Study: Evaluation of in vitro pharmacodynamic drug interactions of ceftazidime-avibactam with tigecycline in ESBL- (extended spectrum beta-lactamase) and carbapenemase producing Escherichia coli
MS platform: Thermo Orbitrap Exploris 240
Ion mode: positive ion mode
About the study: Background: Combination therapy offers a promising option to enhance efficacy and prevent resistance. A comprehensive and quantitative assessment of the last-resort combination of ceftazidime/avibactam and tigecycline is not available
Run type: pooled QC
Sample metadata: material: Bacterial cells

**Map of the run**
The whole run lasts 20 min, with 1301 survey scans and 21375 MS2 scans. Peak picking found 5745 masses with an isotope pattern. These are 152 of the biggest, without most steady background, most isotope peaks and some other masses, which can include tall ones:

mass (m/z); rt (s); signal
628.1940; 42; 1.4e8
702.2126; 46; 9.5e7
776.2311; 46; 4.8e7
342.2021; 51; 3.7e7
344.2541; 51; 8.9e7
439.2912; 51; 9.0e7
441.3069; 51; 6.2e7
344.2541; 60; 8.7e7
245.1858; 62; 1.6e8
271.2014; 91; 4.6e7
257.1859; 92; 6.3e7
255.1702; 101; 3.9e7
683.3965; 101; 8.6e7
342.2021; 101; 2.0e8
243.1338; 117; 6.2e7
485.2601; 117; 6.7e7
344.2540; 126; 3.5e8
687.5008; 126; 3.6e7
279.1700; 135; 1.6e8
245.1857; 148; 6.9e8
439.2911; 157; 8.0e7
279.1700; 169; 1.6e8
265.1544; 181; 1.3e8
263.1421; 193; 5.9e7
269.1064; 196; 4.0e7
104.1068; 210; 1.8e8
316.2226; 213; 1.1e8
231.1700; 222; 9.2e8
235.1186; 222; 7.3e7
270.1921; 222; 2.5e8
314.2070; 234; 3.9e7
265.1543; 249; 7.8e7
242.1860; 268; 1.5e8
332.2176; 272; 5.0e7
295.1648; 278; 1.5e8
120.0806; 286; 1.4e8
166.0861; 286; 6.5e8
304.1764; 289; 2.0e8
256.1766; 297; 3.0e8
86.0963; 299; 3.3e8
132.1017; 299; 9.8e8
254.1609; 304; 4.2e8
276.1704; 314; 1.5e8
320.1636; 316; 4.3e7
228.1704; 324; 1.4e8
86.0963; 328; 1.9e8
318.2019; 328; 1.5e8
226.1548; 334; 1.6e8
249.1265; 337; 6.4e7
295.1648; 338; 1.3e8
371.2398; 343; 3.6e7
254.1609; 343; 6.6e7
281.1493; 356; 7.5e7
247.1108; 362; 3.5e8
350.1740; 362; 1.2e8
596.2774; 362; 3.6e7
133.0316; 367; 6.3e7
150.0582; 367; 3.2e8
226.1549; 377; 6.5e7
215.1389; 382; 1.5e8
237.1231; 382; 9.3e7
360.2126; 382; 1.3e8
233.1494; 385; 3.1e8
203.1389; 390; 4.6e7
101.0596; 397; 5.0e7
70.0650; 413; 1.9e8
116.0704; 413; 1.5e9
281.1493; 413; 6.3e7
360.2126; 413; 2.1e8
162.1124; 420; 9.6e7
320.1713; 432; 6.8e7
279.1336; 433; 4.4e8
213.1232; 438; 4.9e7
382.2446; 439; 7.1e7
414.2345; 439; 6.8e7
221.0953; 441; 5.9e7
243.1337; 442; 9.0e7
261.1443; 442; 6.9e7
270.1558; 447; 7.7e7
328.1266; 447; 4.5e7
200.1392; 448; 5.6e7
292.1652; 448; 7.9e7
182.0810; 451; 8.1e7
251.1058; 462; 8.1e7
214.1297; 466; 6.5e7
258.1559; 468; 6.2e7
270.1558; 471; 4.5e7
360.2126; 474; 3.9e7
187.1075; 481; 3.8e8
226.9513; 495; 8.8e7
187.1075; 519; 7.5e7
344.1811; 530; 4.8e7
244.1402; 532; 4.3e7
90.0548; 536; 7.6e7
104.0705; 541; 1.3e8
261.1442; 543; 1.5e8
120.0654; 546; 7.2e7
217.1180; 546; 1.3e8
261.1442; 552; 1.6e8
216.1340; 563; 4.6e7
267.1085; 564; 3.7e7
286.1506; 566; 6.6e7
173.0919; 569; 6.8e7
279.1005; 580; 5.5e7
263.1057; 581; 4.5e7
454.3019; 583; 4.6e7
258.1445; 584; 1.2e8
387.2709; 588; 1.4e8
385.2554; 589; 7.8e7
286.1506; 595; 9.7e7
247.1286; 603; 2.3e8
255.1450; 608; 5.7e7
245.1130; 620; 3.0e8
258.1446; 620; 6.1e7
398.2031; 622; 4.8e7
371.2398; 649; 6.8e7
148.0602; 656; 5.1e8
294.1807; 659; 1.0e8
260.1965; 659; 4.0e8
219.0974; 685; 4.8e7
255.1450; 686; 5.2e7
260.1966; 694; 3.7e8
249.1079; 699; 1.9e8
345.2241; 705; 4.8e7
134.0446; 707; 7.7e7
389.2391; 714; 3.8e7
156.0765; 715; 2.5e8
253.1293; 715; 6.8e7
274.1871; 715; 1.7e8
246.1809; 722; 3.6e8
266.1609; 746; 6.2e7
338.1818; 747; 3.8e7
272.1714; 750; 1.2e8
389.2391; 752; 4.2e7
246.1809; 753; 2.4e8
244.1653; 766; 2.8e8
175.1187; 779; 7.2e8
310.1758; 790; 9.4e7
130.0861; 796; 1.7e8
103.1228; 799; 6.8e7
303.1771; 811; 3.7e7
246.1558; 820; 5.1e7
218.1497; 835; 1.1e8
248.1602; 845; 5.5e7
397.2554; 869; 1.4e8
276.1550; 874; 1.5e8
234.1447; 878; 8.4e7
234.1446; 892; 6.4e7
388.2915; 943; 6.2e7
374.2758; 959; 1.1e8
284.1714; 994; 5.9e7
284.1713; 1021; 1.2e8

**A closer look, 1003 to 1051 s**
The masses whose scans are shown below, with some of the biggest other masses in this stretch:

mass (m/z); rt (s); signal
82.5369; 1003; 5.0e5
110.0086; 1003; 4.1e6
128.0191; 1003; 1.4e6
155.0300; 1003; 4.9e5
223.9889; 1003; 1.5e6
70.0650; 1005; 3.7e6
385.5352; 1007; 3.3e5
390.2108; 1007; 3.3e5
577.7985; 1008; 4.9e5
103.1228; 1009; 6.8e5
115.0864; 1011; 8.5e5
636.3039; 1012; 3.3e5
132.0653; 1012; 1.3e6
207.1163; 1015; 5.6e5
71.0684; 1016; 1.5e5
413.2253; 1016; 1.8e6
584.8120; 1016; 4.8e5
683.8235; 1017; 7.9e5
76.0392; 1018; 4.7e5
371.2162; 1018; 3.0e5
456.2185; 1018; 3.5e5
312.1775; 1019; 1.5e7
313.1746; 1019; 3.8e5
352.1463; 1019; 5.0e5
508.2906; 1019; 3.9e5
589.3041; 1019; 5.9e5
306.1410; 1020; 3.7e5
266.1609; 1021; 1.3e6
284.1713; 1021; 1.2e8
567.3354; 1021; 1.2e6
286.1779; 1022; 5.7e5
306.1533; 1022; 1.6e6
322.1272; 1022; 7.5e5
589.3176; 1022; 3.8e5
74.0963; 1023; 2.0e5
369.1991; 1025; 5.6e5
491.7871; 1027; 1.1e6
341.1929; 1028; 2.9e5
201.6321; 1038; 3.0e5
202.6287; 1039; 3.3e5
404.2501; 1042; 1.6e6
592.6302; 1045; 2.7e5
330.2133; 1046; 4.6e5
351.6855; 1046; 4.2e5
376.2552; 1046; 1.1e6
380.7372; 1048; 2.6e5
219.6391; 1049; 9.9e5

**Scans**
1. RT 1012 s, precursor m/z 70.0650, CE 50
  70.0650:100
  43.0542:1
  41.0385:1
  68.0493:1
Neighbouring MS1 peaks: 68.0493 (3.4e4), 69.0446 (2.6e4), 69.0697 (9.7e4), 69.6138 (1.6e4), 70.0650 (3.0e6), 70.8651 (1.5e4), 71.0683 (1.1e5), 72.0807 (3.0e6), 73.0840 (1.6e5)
Neutral losses: HCN to 43.0542. Composition C4H8N+; not identified further. Estimated probability 0.99.

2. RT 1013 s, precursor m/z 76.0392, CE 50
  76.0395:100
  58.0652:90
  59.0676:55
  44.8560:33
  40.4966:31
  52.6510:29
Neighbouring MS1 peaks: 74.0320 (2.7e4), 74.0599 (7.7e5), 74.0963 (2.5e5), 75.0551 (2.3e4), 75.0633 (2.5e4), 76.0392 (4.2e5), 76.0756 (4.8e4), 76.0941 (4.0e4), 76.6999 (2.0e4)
Tentative composition C2H6NO2+. Much of the strong signal is not assigned to this ion.

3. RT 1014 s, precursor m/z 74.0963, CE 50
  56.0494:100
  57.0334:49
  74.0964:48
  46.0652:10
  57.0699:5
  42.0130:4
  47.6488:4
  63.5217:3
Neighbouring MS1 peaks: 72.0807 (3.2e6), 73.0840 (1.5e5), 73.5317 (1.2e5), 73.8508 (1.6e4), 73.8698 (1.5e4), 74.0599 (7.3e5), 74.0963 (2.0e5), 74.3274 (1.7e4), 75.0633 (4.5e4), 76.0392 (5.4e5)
Tentative composition C4H12N+. The spectrum may be mixed.

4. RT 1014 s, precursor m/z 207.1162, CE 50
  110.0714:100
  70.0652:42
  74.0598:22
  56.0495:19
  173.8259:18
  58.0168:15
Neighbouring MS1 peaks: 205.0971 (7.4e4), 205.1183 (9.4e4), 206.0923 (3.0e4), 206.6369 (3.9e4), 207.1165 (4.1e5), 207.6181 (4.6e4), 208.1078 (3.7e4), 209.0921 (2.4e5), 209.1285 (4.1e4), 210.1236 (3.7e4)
Tentative composition C8H19N2O2S+. Another ion of the same compound would help confirm this.

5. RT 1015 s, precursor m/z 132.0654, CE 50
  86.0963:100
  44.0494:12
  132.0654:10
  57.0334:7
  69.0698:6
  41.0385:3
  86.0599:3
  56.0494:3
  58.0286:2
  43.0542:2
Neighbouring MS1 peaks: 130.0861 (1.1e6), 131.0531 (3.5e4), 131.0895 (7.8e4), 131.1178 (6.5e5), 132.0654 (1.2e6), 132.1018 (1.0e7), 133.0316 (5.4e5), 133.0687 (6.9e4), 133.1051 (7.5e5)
Composition C5H10NO3+; not identified further. Much of the strong signal is not assigned to this ion. The spectrum may be mixed.

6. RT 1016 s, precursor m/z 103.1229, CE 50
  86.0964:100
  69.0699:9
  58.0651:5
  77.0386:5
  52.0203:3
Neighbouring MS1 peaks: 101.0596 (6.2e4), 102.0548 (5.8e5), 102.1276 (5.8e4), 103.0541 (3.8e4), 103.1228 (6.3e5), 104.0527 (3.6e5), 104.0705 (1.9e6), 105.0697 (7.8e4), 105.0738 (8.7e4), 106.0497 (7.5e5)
Neutral losses: NH3 to 86.0964. Likely Cadaverine, NCCCCCN (C5H14N2, [M+H]+). Estimated probability 0.75. Likely class: Organonitrogen compounds.
Possible structures for C5H14N2 [M+H]+ (probability):
  Cadaverine, NCCCCCN: 75%
  none of these: 25%

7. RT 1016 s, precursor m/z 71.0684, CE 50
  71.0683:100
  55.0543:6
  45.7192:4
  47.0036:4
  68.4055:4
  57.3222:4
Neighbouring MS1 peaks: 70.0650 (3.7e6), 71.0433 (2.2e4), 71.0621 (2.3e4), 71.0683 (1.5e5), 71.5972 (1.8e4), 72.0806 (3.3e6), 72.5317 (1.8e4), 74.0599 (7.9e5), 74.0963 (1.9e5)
Composition C4H8N+; not identified further. The selected precursor is its M+1 isotope peak.

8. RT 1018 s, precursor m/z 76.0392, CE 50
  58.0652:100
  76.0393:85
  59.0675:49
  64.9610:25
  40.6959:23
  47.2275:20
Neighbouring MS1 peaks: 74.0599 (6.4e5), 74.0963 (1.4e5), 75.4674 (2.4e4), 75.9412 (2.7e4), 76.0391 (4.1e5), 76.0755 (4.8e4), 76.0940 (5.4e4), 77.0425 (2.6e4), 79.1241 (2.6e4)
Tentative composition C2H6NO2+. Much of the strong signal is not assigned to this ion.

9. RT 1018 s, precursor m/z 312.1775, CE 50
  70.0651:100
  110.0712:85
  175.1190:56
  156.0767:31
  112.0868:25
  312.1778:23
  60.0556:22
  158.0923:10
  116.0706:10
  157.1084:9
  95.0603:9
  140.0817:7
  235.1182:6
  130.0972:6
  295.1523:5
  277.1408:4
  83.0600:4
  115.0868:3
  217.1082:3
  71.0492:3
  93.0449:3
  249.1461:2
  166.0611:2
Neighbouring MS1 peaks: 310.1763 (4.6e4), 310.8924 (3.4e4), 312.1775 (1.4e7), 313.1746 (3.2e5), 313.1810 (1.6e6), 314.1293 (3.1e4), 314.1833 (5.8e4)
[M+H]+ of C12H21N7O3; a weak lead is arginylhistidine, N=C(N)NCCCC(N)C(=O)NC(Cc1cnc[nH]1)C(=O)O or something close to it. Estimated probability 0.51. Likely class: Carboxylic acids and derivatives.
Possible structures for C12H21N7O3 [M+H]+ (probability):
  arginylhistidine, N=C(N)NCCCC(N)C(=O)NC(Cc1cnc[nH]1)C(=O)O: 32%
  histidylarginine, NC(N)=NCCCC(NC(=O)C(N)Cc1cnc[nH]1)C(=O)O: 5%
  none of these: 63%

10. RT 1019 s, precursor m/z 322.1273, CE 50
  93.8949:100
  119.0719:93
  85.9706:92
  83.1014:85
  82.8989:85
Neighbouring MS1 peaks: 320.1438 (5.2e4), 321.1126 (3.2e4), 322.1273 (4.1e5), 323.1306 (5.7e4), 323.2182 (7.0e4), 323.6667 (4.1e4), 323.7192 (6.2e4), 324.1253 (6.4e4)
Composition C12H21KN5O3+; not identified further. Another ion of the same compound would help confirm this. Much of the strong signal is not assigned to this ion.

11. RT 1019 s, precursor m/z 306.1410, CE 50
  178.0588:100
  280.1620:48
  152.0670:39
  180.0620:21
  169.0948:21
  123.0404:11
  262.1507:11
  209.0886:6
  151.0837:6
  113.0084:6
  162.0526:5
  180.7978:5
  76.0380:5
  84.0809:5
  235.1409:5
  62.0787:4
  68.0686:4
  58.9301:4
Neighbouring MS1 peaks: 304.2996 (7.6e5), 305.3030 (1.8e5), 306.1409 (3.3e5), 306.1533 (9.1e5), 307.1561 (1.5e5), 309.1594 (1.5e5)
Low-mass fragments fit 84.0809 C5H10N+. No formula scored well. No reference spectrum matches. The spectrum may be mixed.

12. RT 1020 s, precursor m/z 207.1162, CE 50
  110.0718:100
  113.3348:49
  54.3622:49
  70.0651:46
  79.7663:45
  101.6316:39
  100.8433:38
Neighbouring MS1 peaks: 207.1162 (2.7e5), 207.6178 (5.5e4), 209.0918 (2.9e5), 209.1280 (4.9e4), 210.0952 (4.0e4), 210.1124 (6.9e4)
Tentative composition C8H19N2O2S+. Another ion of the same compound would help confirm this. Much of the strong signal is not assigned to this ion.

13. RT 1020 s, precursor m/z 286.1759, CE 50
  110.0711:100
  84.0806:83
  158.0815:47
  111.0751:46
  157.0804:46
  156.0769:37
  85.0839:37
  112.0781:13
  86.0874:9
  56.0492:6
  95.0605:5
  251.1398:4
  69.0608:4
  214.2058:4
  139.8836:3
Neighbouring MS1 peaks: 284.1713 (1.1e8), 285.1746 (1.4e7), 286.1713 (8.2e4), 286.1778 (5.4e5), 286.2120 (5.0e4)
Low-mass fragments fit 158.0815 C7H12NO3+, 156.0769 C6H10N3O2+, 110.0711 C5H8N3+, 84.0806 C5H10N+, 56.0492 C3H6N+. Possible markers: 110.0711 (histidine immonium), 84.0806 (lysine or pipecolate immonium). Candidate ion formulas, none certain: C13H24N3O4+ 0.39. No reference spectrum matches.

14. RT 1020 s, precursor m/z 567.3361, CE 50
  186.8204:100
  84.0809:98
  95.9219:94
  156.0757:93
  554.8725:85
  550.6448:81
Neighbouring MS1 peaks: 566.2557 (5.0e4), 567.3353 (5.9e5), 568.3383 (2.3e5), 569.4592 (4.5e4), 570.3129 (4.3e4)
Tentative composition C24H43N10O6+. Another ion of the same compound would help confirm this. Much of the strong signal is not assigned to this ion.

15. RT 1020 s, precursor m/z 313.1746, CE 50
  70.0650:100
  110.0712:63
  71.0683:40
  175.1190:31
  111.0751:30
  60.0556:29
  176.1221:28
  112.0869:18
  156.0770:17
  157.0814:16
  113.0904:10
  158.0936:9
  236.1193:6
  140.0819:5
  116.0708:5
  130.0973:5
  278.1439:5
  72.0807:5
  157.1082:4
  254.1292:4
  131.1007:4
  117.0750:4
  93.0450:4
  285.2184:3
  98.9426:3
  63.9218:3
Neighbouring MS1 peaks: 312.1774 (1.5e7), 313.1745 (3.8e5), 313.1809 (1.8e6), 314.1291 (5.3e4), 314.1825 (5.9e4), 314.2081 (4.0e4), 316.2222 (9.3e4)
Low-mass fragments fit 140.0819 C6H10N3O+, 112.0869 C5H10N3+, 110.0712 C5H8N3+, 70.0650 C4H8N+. Possible markers: 110.0712 (histidine immonium), 70.0650 (proline immonium). No formula scored well. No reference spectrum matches. The spectrum may be mixed.

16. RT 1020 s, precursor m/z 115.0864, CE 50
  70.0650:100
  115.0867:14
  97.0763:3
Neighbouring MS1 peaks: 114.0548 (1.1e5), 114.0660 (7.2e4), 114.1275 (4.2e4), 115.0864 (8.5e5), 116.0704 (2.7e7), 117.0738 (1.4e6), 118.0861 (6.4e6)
Neutral losses: CH3NO to 70.0650. Composition C5H11N2O+; not identified further. Estimated probability 1.00.

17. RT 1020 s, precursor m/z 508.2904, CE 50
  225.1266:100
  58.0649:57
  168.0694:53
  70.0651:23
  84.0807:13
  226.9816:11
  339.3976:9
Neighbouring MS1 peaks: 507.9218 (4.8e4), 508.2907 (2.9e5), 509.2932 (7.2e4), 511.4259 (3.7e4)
Low-mass fragments fit 84.0807 C5H10N+, 70.0651 C4H8N+, 58.0649 C3H8N+. Possible markers: 70.0651 (proline immonium). No formula scored well. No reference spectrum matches.

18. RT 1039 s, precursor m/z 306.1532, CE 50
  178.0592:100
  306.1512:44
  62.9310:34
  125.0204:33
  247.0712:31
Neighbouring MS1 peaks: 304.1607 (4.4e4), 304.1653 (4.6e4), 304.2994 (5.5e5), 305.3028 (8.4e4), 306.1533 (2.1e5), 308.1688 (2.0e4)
This mass peaks at the same time as that of scan 10, and the two masses fit one molecule, C12H21N5O3, as [M+K]+ there and [M+Na]+ here. So this ion is probably C12H21N5NaO3+.

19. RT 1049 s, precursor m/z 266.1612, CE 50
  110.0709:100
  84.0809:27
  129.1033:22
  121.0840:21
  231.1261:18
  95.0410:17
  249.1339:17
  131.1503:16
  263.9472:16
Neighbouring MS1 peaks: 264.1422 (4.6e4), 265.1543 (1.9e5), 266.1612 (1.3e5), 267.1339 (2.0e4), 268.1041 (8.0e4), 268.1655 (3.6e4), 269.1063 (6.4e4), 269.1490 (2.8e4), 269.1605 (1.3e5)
Neutral losses: NH3 to 249.1339. Tentative composition C12H20N5O2+. This scan alone may not settle the call. Estimated probability 0.77.

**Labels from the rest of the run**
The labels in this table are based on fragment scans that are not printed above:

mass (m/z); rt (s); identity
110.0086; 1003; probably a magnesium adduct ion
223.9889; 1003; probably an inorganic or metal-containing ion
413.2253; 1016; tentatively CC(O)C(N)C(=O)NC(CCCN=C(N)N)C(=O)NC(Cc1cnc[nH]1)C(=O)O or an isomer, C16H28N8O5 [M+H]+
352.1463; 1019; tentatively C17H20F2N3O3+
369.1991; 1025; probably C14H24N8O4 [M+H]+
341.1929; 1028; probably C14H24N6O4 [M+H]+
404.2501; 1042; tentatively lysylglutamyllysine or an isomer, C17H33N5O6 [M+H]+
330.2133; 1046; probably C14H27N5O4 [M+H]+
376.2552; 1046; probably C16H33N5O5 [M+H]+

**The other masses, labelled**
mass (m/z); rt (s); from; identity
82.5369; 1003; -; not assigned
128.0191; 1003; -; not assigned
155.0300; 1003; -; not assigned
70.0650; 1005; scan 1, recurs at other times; C4H8N+ (perhaps background, or a peak's tail)
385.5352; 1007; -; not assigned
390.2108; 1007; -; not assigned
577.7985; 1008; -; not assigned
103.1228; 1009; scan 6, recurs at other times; likely Cadaverine, C5H14N2 [M+H]+ (perhaps background, or a peak's tail)
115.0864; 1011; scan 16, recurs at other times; C5H11N2O+ (perhaps background, or a peak's tail)
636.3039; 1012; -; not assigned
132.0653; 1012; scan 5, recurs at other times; probably C5H10NO3+ (the spectrum may be mixed) (perhaps background, or a peak's tail)
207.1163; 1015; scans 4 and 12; tentatively C8H19N2O2S+
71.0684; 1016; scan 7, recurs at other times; perhaps an isotope peak of C4H8N+ (perhaps background, or a peak's tail)
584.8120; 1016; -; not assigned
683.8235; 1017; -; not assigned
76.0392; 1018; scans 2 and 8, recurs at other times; tentatively C2H6NO2+ (the spectrum may be mixed) (perhaps background, or a peak's tail)
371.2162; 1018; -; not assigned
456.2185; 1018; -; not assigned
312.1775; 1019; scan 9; tentatively arginylhistidine or an isomer, C12H21N7O3 [M+H]+
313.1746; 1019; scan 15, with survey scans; probably an isotope peak of 312.1775
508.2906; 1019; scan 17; not assigned
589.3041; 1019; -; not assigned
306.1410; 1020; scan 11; not assigned
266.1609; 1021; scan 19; tentatively C12H20N5O2+
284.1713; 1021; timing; probably [M+H]+ of the molecule that gives 306.1533 (C12H21N5O3)
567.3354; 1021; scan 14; tentatively C24H43N10O6+ (the spectrum may be mixed)
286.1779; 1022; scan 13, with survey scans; probably an isotope peak of 284.1713
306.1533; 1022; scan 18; probably C12H21N5O3 [M+Na]+
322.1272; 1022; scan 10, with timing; probably [M+K]+ of the molecule that gives 306.1533 (C12H21N5O3)
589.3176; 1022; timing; probably [2M+Na]+ of the molecule that gives 306.1533 (C12H21N5O3)
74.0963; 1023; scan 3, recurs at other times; tentatively C4H12N+ (the spectrum may be mixed) (perhaps background, or a peak's tail)
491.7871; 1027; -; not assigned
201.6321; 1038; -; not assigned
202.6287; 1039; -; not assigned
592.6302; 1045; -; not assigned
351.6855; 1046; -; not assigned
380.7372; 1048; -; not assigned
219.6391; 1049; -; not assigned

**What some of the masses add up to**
- At 1022 s, 4 masses probably come from one molecule, C12H21N5O3: 306.1533 [M+Na]+, 284.1713 [M+H]+, 322.1272 [M+K]+ and 589.3176 [2M+Na]+.